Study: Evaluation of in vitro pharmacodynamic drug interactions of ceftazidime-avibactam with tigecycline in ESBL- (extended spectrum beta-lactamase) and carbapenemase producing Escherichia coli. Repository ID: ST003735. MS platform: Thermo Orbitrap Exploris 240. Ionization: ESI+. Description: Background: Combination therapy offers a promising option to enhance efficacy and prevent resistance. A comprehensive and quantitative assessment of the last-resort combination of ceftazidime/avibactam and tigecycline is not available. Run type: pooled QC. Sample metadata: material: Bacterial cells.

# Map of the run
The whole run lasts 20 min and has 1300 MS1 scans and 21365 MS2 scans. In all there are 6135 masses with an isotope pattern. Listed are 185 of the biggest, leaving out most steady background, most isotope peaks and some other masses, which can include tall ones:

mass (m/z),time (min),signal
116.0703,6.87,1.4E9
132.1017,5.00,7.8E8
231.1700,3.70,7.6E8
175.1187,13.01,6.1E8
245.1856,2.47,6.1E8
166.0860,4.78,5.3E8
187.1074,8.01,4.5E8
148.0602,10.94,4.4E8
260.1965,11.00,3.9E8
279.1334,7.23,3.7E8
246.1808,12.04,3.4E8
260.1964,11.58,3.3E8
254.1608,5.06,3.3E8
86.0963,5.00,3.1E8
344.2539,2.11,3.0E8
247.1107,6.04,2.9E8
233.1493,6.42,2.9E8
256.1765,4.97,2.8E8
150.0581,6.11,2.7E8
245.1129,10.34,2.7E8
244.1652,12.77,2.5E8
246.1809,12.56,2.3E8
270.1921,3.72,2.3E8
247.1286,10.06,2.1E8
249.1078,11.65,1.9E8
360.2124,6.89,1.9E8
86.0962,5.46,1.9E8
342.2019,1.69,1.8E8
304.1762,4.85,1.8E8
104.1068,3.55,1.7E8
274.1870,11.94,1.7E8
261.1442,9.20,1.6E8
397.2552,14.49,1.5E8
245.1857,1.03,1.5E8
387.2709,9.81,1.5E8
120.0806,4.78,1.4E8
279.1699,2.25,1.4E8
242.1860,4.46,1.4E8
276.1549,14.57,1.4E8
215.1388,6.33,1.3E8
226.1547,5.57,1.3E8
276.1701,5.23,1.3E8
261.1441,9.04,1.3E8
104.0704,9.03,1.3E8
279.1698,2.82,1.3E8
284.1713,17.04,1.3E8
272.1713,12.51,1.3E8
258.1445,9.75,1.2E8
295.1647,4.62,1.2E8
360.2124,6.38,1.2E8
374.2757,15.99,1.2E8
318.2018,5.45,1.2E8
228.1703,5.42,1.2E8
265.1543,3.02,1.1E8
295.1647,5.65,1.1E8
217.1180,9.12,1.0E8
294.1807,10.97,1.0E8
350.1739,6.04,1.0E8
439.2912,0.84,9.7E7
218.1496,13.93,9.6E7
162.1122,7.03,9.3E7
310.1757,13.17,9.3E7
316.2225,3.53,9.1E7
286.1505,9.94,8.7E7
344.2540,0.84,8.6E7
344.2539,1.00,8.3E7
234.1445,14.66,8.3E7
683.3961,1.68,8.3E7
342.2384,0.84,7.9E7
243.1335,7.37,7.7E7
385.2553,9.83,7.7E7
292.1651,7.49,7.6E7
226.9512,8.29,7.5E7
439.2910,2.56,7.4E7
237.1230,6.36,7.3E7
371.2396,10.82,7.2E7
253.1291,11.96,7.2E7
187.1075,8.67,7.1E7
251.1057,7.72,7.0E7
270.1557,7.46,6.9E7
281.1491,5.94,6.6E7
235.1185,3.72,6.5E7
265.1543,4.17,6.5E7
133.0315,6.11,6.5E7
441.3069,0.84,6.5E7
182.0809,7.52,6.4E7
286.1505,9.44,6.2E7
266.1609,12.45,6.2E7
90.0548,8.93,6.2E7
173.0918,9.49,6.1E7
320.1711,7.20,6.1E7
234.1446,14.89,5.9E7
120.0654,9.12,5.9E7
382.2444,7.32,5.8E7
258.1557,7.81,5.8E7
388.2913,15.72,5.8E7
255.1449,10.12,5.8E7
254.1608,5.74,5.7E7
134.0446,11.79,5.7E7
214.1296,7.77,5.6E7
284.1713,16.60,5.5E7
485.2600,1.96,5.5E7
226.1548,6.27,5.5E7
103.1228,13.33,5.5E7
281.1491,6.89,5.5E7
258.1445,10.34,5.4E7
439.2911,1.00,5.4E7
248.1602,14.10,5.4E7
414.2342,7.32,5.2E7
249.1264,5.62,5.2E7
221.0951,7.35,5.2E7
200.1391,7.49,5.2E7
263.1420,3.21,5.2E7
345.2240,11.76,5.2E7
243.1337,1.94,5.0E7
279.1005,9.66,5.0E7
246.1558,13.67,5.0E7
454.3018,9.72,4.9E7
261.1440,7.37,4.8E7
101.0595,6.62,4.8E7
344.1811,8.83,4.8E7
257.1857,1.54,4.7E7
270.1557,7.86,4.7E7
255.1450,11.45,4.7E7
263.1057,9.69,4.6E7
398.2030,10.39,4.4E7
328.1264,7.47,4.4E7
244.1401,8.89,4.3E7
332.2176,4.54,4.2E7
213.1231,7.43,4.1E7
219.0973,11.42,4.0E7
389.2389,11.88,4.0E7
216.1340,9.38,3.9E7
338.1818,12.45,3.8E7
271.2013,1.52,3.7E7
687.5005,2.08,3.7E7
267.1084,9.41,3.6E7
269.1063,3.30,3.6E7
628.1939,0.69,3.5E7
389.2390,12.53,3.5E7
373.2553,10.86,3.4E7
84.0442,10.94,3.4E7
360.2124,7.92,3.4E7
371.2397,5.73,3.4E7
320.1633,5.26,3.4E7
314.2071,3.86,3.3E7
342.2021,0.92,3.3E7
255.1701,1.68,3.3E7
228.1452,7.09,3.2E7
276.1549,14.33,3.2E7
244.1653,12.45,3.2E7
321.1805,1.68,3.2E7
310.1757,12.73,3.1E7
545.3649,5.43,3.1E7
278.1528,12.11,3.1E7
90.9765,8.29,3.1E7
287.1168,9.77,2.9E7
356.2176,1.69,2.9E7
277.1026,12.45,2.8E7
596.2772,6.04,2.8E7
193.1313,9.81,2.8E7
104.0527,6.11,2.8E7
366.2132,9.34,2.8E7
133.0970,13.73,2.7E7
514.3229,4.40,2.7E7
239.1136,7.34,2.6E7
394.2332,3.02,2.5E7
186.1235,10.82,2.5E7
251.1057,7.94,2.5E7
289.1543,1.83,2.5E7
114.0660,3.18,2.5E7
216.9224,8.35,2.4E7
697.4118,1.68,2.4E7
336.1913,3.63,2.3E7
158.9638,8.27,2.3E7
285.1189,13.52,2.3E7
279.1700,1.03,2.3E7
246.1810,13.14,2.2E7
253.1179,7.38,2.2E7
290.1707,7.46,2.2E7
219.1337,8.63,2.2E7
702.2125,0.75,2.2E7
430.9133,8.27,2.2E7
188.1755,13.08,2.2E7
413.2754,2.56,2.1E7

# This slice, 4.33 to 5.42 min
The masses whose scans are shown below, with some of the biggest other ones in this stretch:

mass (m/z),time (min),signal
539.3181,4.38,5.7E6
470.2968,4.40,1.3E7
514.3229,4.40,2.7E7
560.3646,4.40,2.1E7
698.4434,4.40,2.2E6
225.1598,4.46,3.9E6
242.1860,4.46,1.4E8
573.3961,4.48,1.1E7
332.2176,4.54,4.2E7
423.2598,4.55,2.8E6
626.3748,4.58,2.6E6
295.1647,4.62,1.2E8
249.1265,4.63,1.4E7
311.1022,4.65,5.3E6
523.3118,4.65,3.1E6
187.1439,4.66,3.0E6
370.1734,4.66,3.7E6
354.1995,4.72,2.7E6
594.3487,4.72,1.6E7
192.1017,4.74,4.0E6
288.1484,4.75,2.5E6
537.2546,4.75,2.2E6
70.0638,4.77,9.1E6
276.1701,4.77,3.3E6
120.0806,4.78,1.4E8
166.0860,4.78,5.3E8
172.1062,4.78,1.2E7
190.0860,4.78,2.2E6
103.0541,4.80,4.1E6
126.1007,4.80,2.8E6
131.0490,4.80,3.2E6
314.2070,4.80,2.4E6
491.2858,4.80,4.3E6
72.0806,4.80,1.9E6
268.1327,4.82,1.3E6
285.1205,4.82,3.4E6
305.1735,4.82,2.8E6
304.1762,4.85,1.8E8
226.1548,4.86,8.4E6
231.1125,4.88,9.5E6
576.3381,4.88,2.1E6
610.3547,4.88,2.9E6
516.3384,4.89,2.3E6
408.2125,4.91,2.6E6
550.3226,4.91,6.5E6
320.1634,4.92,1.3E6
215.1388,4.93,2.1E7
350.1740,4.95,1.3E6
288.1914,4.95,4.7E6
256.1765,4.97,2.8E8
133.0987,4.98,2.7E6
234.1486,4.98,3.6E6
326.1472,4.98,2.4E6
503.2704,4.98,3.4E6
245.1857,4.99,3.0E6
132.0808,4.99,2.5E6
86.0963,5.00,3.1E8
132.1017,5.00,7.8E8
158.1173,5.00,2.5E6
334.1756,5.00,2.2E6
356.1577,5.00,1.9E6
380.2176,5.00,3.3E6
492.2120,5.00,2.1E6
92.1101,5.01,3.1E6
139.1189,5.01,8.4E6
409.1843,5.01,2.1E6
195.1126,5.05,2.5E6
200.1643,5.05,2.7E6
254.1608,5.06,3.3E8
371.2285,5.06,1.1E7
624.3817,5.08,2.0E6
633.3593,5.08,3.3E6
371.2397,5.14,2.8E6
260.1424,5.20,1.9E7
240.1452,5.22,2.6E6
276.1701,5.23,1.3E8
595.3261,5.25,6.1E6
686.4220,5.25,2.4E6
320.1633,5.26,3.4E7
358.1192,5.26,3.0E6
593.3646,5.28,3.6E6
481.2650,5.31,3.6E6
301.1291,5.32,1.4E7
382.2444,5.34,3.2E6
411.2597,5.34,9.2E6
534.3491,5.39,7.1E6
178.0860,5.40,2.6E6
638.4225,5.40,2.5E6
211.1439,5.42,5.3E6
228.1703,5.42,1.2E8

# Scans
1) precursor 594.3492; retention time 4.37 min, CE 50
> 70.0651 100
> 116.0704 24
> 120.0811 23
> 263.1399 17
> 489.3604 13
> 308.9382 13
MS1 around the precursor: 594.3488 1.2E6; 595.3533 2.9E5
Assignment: Ion formula probably C29H48N5O8+. A better scan would help confirm this.

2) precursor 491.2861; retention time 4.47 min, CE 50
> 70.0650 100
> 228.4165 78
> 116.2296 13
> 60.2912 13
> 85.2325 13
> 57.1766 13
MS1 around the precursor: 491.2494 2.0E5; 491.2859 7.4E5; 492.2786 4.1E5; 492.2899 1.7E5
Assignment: The ion is C25H39N4O6+. A better scan would help confirm this. Some main peaks are unassigned, so the spectrum may be mixed.

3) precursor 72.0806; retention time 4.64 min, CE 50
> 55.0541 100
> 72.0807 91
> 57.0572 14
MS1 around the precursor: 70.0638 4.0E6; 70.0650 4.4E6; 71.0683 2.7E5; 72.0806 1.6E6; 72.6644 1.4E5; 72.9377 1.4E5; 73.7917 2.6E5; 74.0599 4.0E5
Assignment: The ion is C4H10N+. May be an in-source fragment.

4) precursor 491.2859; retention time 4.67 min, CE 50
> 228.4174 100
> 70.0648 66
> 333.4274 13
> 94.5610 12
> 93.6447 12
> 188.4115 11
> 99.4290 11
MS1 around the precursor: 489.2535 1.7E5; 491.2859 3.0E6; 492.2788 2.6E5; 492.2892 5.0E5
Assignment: The ion is C25H39N4O6+. A better scan would help confirm this. Some main peaks are unassigned, so the spectrum may be mixed.

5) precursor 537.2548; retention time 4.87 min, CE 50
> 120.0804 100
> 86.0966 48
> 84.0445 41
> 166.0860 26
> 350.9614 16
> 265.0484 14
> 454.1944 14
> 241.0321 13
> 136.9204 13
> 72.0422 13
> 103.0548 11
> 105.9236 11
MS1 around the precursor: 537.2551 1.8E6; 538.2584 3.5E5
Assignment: Peaks explained: 166.0860 C9H12NO2+, 120.0804 C8H10N+, 86.0966 C5H12N+, 84.0445 C4H6NO+. C25H37N4O9+; most likely C25H36N4O9 as [M+H]+. No structure assigned.
Chance of each structure for C25H36N4O9 [M+H]+: 0.13 CCC(C)C(N)C(=O)NC(CCC(=O)O)C(=O)NC(CCC(=O)O)C(=O)NC(Cc1ccccc1)C(=O)O | 0.04 CCC(C)C(NC(=O)C(CCC(=O)O)NC(=O)C(CCC(=O)O)NC(=O)C(N)Cc1ccccc1)C(=O)O | 0.83 not listed

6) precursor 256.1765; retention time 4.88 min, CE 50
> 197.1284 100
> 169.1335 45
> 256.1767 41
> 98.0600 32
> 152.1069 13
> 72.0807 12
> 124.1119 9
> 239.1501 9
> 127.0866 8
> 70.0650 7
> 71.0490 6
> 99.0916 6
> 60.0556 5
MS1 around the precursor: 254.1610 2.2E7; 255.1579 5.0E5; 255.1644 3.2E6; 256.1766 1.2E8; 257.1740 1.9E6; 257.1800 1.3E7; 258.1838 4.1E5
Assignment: Assigned product ions: 197.1284 C10H17N2O2+, 169.1335 C9H17N2O+, 152.1069 C9H14NO+, 124.1119 C8H14N+, 98.0600 C5H8NO+, 72.0807 C4H10N+. C11H22N5O2+; most likely C11H21N5O2 as [M+H]+. No structure assigned. Class: Carboxylic acids and derivatives.
Chance of each structure for C11H21N5O2 [M+H]+: 0.20 CC(C)C1NC(=O)C(CCCNC(=N)N)NC1=O (in silico) | 0.80 not listed

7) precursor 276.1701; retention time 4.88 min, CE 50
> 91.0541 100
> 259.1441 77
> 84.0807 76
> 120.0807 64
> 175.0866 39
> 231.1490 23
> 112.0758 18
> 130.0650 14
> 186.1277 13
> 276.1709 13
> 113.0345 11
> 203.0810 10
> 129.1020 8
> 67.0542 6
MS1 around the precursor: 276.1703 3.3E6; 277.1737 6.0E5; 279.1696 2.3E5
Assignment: Assigned ions: 259.1441 C15H19N2O2+, 91.0541 C7H7+. C15H22N3O2+; most likely C15H21N3O2 as [M+H]+. No structure assigned. Class: Carboxylic acids and derivatives.
Chance of each structure for C15H21N3O2 [M+H]+: 0.17 3-(4-aminobutyl)-6-benzylpiperazine-2,5-dione, NCCCCC1NC(=O)C(Cc2ccccc2)NC1=O | 0.05 CC(C)(N)CC1NC(=O)C(Cc2ccccc2)NC1=O (in silico) | 0.78 not listed

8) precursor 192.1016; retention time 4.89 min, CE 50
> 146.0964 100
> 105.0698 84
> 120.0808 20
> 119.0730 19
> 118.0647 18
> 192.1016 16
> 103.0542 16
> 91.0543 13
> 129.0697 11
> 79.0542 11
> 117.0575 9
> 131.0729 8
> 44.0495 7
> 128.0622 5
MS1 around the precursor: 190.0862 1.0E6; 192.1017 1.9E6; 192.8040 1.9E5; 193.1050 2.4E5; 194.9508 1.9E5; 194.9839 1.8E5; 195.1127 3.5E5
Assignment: Assigned product ions: 146.0964 C10H12N+, 105.0698 C8H9+. The ion is C11H14NO2+.

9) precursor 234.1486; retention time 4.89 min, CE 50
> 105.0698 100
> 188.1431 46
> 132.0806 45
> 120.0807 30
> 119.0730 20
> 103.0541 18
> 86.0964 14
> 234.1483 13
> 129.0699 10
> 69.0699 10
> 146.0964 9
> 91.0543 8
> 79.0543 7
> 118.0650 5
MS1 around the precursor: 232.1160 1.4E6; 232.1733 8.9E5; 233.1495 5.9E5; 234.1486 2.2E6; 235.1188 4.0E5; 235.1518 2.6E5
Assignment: The ion is C14H20NO2+.

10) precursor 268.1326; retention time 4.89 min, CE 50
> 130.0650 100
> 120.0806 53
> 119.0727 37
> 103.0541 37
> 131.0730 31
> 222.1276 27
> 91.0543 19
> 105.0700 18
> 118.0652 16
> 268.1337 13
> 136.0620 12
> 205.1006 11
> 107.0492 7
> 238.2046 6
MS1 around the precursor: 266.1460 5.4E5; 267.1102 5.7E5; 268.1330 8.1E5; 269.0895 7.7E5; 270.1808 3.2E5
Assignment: Fragments: 222.1276 C16H16N+, 130.0650 C9H8N+, 120.0806 C8H10N+, 105.0700 C8H9+, 103.0541 C8H7+, 91.0543 C7H7+. The ion is C17H18NO2+. Class: Carboxylic acids and derivatives.
Chance of each structure: 0.17 O=C(O)C(Cc1ccccc1)NCC(O)c1ccccc1 as [M+H-H2O]+ (in silico) | 0.09 2-(1,3-dihydroisoindol-2-yl)-3-phenylpropanoic acid, O=C(O)C(Cc1ccccc1)N1Cc2ccccc2C1 as [M+H]+ | 0.74 not listed

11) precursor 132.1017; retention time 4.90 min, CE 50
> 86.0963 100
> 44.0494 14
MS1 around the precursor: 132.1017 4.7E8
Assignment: [M+H]+ of C6H13NO2. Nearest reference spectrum Leucine, CC(C)CC(N)C(=O)O; the fit is partial, so an isomer is as likely. The isomer Norleucine (CCCCC(N)C(=O)O) fits about as well. Class: Carboxylic acids and derivatives.

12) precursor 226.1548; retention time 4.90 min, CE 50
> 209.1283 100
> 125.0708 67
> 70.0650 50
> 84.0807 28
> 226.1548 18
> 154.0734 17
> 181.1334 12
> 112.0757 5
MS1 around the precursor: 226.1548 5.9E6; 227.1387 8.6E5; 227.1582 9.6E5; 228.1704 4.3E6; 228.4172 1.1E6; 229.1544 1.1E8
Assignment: Fragment formulas: 209.1283 C11H17N2O2+, 181.1334 C10H17N2O+, 125.0708 C6H9N2O+, 112.0757 C6H10NO+, 84.0807 C5H10N+, 70.0650 C4H8N+. C11H20N3O2+; most likely C11H19N3O2 as [M+H]+. No structure assigned. Class: Carboxylic acids and derivatives.

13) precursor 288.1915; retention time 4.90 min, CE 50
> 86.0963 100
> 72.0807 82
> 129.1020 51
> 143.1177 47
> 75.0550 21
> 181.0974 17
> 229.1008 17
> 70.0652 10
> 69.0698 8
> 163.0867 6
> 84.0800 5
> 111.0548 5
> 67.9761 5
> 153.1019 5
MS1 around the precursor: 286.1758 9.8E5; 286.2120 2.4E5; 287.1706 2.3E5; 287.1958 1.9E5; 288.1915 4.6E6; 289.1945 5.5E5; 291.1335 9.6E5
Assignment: Fragments: 129.1020 C6H13N2O+, 86.0963 C5H12N+, 72.0807 C4H10N+. C13H26N3O4+; most likely C13H25N3O4 as [M+H]+. No structure assigned.
Chance of each structure for C13H25N3O4 [M+H]+: 0.08 Gly-Val-Ile, CCC(C)C(NC(=O)C(NC(=O)CN)C(C)C)C(=O)O | 0.04 Gly-Ile-Val, CCC(C)C(NC(=O)CN)C(=O)NC(C(=O)O)C(C)C | 0.88 not listed

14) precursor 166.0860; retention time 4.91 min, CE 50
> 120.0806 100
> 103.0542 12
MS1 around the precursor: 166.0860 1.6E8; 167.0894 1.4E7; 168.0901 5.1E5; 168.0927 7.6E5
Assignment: Neutral losses: CH2O2 (formic acid (or H2O + CO)) to 120.0806. Diagnostic: 120.0806 phenylalanine immonium. Level 2: Phenylalanine | C9H11NO2 | [M+H]+ | NC(Cc1ccccc1)C(=O)O. Compound class: Organic acids and derivatives > Carboxylic acids and derivatives.

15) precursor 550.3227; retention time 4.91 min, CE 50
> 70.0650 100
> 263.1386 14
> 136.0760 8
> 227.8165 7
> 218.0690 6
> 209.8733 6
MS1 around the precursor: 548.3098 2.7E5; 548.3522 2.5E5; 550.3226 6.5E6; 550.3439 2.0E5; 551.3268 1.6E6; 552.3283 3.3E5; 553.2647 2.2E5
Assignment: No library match. Formula: undetermined. By mass alone: 136.0760 C8H10NO+, 70.0650 C4H8N+.

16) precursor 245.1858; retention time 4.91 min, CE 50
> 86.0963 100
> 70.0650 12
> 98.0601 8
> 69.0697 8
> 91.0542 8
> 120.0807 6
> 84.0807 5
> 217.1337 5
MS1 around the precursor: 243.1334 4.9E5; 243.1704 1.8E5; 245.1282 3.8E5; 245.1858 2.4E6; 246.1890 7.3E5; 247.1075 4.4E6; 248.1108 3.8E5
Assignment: Fragment formulas: 86.0963 C5H12N+, 70.0650 C4H8N+. [M+H]+ of C12H24N2O3; a weak lead is H-Leu-Ile-OH, CCC(C)C(NC(=O)C(N)CC(C)C)C(=O)O or something close to it. Class: Carboxylic acids and derivatives.

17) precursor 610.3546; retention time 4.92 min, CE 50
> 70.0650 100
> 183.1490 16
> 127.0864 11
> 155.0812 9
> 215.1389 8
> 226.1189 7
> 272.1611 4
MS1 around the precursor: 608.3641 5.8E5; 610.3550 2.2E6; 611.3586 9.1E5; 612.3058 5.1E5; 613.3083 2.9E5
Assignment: Peaks explained: 183.1490 C10H19N2O+, 127.0864 C6H11N2O+, 70.0650 C4H8N+. The ion is C28H48N7O8+. Class: Polypeptides.

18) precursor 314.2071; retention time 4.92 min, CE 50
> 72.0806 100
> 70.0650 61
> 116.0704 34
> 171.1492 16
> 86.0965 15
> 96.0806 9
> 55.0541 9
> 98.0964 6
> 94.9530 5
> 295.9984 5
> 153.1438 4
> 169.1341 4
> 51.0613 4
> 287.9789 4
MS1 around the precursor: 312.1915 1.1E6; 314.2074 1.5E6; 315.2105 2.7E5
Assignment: Peaks explained: 171.1492 C9H19N2O+, 116.0704 C5H10NO2+, 72.0806 C4H10N+, 70.0650 C4H8N+. C15H28N3O4+; most likely C15H27N3O4 as [M+H]+. No structure assigned. Class: Carboxylic acids and derivatives.
Chance of each structure for C15H27N3O4 [M+H]+: 0.45 Val-Val-Pro, CC(C)C(N)C(=O)NC(C(=O)N1CCCC1C(=O)O)C(C)C | 0.55 not listed

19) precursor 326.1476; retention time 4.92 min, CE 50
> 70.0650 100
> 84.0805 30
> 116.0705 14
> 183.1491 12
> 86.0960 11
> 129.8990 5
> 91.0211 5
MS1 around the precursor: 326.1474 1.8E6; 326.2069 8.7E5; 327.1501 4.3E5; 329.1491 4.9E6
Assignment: Elutes with scan 13, and the two masses fit one molecule, C13H25N3O4, as [M+H]+ there and [M+K]+ here. So this ion is probably C13H25KN3O4+.

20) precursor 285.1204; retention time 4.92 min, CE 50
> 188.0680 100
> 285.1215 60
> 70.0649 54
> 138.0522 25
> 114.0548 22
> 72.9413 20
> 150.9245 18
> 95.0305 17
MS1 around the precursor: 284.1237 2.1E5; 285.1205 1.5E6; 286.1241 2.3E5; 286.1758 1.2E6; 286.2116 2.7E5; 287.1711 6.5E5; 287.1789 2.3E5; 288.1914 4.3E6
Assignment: C14H18N2NaO3+; most likely C14H18N2O3 as [M+Na]+. No structure assigned. A better scan would help confirm this.

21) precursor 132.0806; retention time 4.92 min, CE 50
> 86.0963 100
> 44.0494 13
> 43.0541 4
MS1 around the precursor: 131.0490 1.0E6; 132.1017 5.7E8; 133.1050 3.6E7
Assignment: Assigned ions: 44.0494 C2H6N+, 43.0541 C3H7+. Ion formula probably C9H10N+. May be an in-source fragment. Some main peaks are unassigned, so the spectrum may be mixed. The spectrum may be mixed.

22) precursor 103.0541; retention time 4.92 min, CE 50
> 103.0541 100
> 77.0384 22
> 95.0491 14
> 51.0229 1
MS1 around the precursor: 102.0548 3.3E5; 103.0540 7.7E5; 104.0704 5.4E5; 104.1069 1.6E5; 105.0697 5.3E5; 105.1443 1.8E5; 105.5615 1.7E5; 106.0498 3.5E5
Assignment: Elutes with scan 14, whose fragments include this mass, so it may be a piece formed before the scan. Without that clue: Assigned product ions: 77.0384 C6H5+, 51.0229 C4H3+. The ion is C8H7+. May be an in-source fragment.

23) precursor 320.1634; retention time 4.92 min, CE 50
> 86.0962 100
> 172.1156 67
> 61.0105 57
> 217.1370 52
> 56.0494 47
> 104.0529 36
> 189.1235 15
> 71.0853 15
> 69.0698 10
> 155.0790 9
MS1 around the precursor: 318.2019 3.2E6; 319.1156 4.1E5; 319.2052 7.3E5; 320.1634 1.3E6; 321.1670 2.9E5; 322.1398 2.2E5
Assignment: Fragments: 217.1370 C10H21N2OS+, 172.1156 C9H18NS+, 86.0962 C5H12N+, 61.0105 C2H5S+. C13H26N3O4S+; most likely C13H25N3O4S as [M+H]+. No structure assigned. Class: Carboxylic acids and derivatives.
Chance of each structure for C13H25N3O4S [M+H]+: 0.35 Met-Ile-Gly, CCC(C)C(NC(=O)C(N)CCSC)C(=O)NCC(=O)O | 0.08 Met-Leu-Gly, CSCCC(N)C(=O)NC(CC(C)C)C(=O)NCC(=O)O | 0.57 not listed

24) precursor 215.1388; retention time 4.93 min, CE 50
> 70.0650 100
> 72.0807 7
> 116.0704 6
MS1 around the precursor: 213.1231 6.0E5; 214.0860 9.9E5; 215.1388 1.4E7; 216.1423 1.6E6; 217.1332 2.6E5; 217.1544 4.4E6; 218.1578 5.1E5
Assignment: Peaks explained: 116.0704 C5H10NO2+, 72.0807 C4H10N+, 70.0650 C4H8N+. Likely H-Pro-Val-OH, CC(C)C(NC(=O)C1CCCN1)C(=O)O or a close isomer (C10H18N2O3, [M+H]+). Class: Carboxylic acids and derivatives.

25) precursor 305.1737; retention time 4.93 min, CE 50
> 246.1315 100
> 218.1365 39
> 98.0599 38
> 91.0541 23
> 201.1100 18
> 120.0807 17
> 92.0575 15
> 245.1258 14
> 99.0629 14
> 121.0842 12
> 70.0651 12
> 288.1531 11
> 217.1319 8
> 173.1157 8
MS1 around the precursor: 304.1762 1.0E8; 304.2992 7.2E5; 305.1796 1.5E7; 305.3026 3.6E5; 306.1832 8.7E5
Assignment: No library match. Formula: undetermined. By mass alone: 120.0807 C8H10N+, 98.0599 C5H8NO+, 91.0541 C7H7+, 70.0651 C4H8N+. The spectrum may be mixed.

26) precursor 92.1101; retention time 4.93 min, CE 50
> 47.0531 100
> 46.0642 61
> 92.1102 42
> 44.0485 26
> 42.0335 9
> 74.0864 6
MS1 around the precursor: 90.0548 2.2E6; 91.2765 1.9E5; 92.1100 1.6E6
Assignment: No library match. Formula: undetermined. Mass differences fit C2H7N to 47.0531.

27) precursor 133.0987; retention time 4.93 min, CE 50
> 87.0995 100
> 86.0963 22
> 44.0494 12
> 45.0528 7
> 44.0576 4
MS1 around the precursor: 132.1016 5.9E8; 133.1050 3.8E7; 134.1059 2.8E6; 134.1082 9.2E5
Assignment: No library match. Formula: undetermined. By mass alone: 86.0963 C5H12N+, 44.0494 C2H6N+. The spectrum may be mixed.

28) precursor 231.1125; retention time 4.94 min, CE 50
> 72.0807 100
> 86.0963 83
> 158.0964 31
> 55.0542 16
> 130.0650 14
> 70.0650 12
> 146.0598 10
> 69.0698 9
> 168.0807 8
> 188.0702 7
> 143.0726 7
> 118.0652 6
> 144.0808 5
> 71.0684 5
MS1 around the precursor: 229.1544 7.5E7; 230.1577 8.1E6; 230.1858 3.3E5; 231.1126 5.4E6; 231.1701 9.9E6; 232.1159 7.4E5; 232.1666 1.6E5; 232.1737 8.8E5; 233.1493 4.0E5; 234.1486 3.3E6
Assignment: Assigned product ions: 158.0964 C11H12N+, 146.0598 C9H8NO+, 130.0650 C9H8N+, 72.0807 C4H10N+, 70.0650 C4H8N+, 55.0542 C4H7+. [M+H]+ of C13H14N2O2, probably Tetrahydroharman-3-carboxylic acid, CC1NC(C(=O)O)Cc2c1[nH]c1ccccc21. The spectrum may be mixed.
Chance of each structure for C13H14N2O2 [M+H]+: 0.76 Tetrahydroharman-3-carboxylic acid, CC1NC(C(=O)O)Cc2c1[nH]c1ccccc21 | 0.04 CC1c2c([nH]c3ccccc23)CNC1C(=O)O | 0.20 not listed

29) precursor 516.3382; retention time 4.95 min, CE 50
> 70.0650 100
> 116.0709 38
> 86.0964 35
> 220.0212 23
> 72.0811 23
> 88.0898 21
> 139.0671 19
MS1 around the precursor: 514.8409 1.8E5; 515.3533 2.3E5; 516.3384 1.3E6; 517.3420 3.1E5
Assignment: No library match. Ranked ion formulas (unconfirmed): C23H50NO11+, score 0.13. By mass alone: 116.0709 C5H10NO2+, 86.0964 C5H12N+, 72.0811 C4H10N+, 70.0650 C4H8N+.

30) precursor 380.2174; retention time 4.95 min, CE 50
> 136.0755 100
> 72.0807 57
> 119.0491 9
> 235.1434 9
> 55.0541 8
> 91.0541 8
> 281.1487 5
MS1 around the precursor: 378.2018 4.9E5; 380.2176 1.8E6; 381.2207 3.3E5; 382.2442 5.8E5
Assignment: C19H30N3O5+; most likely C19H29N3O5 as [M+H]+. No structure assigned.
Chance of each structure for C19H29N3O5 [M+H]+: 0.23 Val-tyr-val, CC(C)C(N)C(=O)NC(Cc1ccc(O)cc1)C(=O)NC(C(=O)O)C(C)C | 0.07 Tyr-Val-Val, CC(C)C(NC(=O)C(NC(=O)C(N)Cc1ccc(O)cc1)C(C)C)C(=O)O | 0.70 not listed

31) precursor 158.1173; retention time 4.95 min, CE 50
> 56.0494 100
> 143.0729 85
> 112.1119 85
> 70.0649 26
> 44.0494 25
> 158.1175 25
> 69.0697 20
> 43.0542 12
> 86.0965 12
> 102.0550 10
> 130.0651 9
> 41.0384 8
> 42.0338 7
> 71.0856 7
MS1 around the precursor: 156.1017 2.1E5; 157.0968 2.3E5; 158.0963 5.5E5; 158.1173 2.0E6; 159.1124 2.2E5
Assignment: Assigned product ions: 112.1119 C7H14N+, 70.0649 C4H8N+, 56.0494 C3H6N+, 44.0494 C2H6N+. C8H16NO2+; most likely C8H15NO2 as [M+H]+. No structure assigned. Class: Carboxylic acids and derivatives.

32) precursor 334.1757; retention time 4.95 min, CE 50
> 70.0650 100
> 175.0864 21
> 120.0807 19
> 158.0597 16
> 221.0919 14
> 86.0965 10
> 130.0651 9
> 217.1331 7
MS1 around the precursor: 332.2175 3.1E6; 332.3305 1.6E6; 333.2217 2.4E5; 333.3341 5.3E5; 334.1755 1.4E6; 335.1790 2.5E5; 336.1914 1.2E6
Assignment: Fragment formulas: 175.0864 C10H11N2O+, 120.0807 C8H10N+, 70.0650 C4H8N+. [M+H]+ of C17H23N3O4; a weak lead is Pro-Phe-Ala, CC(NC(=O)C(Cc1ccccc1)NC(=O)C1CCCN1)C(=O)O or something close to it.

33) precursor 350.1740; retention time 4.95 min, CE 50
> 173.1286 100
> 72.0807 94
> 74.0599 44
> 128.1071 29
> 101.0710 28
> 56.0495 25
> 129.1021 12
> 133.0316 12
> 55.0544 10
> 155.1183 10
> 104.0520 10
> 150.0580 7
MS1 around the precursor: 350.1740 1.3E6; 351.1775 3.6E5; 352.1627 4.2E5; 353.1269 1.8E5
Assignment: Assigned ions: 173.1286 C8H17N2O2+, 74.0599 C3H8NO+, 72.0807 C4H10N+. [M+H]+ of C14H27N3O5S; a weak lead is Thr-Val-Met, CSCCC(NC(=O)C(NC(=O)C(N)C(C)O)C(C)C)C(=O)O or something close to it. Class: Carboxylic acids and derivatives.

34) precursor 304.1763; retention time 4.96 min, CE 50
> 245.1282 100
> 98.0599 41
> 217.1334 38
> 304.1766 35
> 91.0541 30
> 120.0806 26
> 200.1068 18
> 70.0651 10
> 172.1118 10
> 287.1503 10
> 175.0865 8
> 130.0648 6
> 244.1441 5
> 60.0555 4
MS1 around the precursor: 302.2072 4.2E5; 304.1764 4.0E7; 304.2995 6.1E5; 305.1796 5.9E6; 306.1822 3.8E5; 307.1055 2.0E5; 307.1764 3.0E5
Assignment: Assigned product ions: 245.1282 C14H17N2O2+, 98.0599 C5H8NO+. Likely N=C(N)NCCCC1NC(=O)C(Cc2ccccc2)NC1=O or a close isomer (C15H21N5O2, [M+H]+). Class: Carboxylic acids and derivatives.

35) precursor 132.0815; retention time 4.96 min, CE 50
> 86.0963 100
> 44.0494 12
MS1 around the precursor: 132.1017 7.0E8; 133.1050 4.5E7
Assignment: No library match. Formula: undetermined. The spectrum may be mixed.

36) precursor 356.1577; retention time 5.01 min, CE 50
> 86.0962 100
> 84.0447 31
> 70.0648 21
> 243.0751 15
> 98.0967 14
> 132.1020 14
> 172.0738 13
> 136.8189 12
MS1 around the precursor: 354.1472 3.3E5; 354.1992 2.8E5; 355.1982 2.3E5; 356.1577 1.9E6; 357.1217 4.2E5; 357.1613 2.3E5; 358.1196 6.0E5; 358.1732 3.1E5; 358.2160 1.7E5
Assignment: Elutes with scan 32, and the two masses fit one molecule, C17H23N3O4, as [M+H]+ there and [M+Na]+ here. [M+Na]+ of C17H23N3O4; a weak lead is Pro-Phe-Ala, CC(NC(=O)C(Cc1ccccc1)NC(=O)C1CCCN1)C(=O)O or something close to it. Another ion of the same compound would help confirm this.

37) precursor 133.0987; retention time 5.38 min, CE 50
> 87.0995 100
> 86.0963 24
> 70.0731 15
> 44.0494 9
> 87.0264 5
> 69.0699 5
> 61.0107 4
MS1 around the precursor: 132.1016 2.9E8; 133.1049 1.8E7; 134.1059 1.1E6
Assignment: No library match. Formula: undetermined. By mass alone: 86.0963 C5H12N+, 44.0494 C2H6N+. The spectrum may be mixed.

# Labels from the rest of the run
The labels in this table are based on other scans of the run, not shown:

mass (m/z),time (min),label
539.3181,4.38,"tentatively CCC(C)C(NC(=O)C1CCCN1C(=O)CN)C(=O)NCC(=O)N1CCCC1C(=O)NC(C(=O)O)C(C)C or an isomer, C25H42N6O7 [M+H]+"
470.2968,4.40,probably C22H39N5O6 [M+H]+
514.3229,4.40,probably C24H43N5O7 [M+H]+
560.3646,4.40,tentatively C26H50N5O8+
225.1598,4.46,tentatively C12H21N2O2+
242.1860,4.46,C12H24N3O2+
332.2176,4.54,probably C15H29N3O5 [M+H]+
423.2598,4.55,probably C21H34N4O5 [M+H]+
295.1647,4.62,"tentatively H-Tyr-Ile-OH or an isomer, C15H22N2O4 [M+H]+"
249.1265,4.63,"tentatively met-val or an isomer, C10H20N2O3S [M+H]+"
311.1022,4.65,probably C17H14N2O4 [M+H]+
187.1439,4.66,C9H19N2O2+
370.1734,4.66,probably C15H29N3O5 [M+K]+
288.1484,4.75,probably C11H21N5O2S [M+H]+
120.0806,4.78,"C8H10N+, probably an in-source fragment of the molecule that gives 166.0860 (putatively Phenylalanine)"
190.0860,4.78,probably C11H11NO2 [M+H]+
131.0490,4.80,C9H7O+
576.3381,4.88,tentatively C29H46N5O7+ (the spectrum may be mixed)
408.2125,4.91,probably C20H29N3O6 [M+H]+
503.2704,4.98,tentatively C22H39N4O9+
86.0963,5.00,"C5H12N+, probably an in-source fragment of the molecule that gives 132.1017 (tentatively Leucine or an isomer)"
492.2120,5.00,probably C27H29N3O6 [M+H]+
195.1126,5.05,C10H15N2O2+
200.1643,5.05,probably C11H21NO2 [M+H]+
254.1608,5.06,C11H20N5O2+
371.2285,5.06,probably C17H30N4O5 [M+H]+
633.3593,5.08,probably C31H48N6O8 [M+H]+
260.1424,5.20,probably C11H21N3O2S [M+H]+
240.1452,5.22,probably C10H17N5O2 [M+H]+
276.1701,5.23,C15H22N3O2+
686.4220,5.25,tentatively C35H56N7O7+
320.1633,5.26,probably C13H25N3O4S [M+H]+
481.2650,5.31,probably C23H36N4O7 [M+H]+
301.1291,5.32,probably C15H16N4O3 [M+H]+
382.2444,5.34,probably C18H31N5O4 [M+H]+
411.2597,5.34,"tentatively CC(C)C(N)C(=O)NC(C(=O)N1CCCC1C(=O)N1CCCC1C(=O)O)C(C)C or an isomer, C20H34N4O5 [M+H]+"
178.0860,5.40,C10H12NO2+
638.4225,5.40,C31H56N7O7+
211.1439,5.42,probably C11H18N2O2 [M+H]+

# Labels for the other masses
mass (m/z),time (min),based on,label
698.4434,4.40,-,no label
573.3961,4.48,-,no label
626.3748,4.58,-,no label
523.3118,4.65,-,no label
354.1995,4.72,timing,probably [M+Na]+ of the molecule that gives 370.1734 (C15H29N3O5)
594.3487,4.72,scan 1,tentatively C29H48N5O8+
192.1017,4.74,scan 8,C11H14NO2+
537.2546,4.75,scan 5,probably C25H36N4O9 [M+H]+
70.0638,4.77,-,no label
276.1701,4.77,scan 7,probably C15H21N3O2 [M+H]+
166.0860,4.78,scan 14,"putatively Phenylalanine, C9H11NO2 [M+H]+"
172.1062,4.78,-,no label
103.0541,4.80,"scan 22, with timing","C8H7+, probably an in-source fragment of the molecule that gives 166.0860 (putatively Phenylalanine)"
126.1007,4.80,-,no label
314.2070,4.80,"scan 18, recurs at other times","probably C15H27N3O4 [M+H]+ (perhaps background, or a peak's tail)"
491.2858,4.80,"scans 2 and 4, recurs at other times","probably C25H39N4O6+ (the spectrum may be mixed) (perhaps background, or a peak's tail)"
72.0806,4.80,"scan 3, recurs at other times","C4H10N+ (perhaps background, or a peak's tail)"
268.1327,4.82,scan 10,C17H18NO2+
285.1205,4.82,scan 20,probably C14H18N2O3 [M+Na]+
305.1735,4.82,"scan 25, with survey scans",probably an isotope peak of 304.1762
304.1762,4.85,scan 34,"likely N=C(N)NCCCC1NC(=O)C(Cc2ccccc2)NC1=O or an isomer, C15H21N5O2 [M+H]+"
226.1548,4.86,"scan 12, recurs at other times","probably C11H19N3O2 [M+H]+ (perhaps background, or a peak's tail)"
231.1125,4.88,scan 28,"likely Tetrahydroharman-3-carboxylic acid, C13H14N2O2 [M+H]+ (the spectrum may be mixed)"
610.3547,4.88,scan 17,C28H48N7O8+
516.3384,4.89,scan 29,no label
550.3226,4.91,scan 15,no label
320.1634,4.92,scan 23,probably C13H25N3O4S [M+H]+
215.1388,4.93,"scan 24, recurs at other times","likely H-Pro-Val-OH or an isomer, C10H18N2O3 [M+H]+ (perhaps background, or a peak's tail)"
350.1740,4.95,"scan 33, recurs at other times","tentatively Thr-Val-Met or an isomer, C14H27N3O5S [M+H]+ (perhaps background, or a peak's tail)"
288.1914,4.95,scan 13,probably C13H25N3O4 [M+H]+
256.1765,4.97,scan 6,probably C11H21N5O2 [M+H]+
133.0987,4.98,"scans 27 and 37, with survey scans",probably an isotope peak of 132.1017
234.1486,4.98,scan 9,C14H20NO2+
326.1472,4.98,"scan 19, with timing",probably [M+K]+ of the molecule that gives 288.1914 (C13H25N3O4)
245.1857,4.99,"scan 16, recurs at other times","tentatively H-Leu-Ile-OH or an isomer, C12H24N2O3 [M+H]+ (perhaps background, or a peak's tail)"
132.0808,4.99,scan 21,tentatively C9H10N+ (the spectrum may be mixed)
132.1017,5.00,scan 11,"tentatively Leucine or an isomer, C6H13NO2 [M+H]+"
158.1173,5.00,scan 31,probably C8H15NO2 [M+H]+
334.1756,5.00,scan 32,"tentatively Pro-Phe-Ala or an isomer, C17H23N3O4 [M+H]+"
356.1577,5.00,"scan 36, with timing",probably [M+Na]+ of the molecule that gives 334.1756 (tentatively Pro-Phe-Ala or an isomer)
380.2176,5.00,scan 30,probably C19H29N3O5 [M+H]+
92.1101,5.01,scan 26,no label
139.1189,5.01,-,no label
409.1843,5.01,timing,probably [M+K]+ of the molecule that gives 371.2285 (C17H30N4O5)
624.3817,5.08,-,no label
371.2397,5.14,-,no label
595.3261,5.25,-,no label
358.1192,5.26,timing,probably [M+K]+ of the molecule that gives 320.1633 (C13H25N3O4S)
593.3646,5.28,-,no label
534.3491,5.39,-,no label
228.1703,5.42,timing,probably [M+NH4]+ of the molecule that gives 211.1439 (C11H18N2O2)

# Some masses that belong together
- At 4.66 min, 2 masses probably come from one molecule, C15H29N3O5: 370.1734 [M+K]+ and 354.1995 [M+Na]+.
- At 4.78 min, 3 masses probably come from one molecule, putatively Phenylalanine (C9H11NO2): 166.0860 [M+H]+, 103.0541 fragment and 120.0806 fragment.
- At 4.95 min, 2 masses probably come from one molecule, C13H25N3O4: 288.1914 [M+H]+ and 326.1472 [M+K]+.
- At 5.00 min, 2 masses probably come from one molecule, tentatively Leucine or an isomer (C6H13NO2): 132.1017 [M+H]+ and 86.0963 fragment.
- At 5.00 min, 2 masses probably come from one molecule, tentatively Pro-Phe-Ala or an isomer (C17H23N3O4): 334.1756 [M+H]+ and 356.1577 [M+Na]+.
- At 5.06 min, 2 masses probably come from one molecule, C17H30N4O5: 371.2285 [M+H]+ and 409.1843 [M+K]+.
- At 5.26 min, 2 masses probably come from one molecule, C13H25N3O4S: 320.1633 [M+H]+ and 358.1192 [M+K]+.
- At 5.42 min, 2 masses probably come from one molecule, C11H18N2O2: 211.1439 [M+H]+ and 228.1703 [M+NH4]+.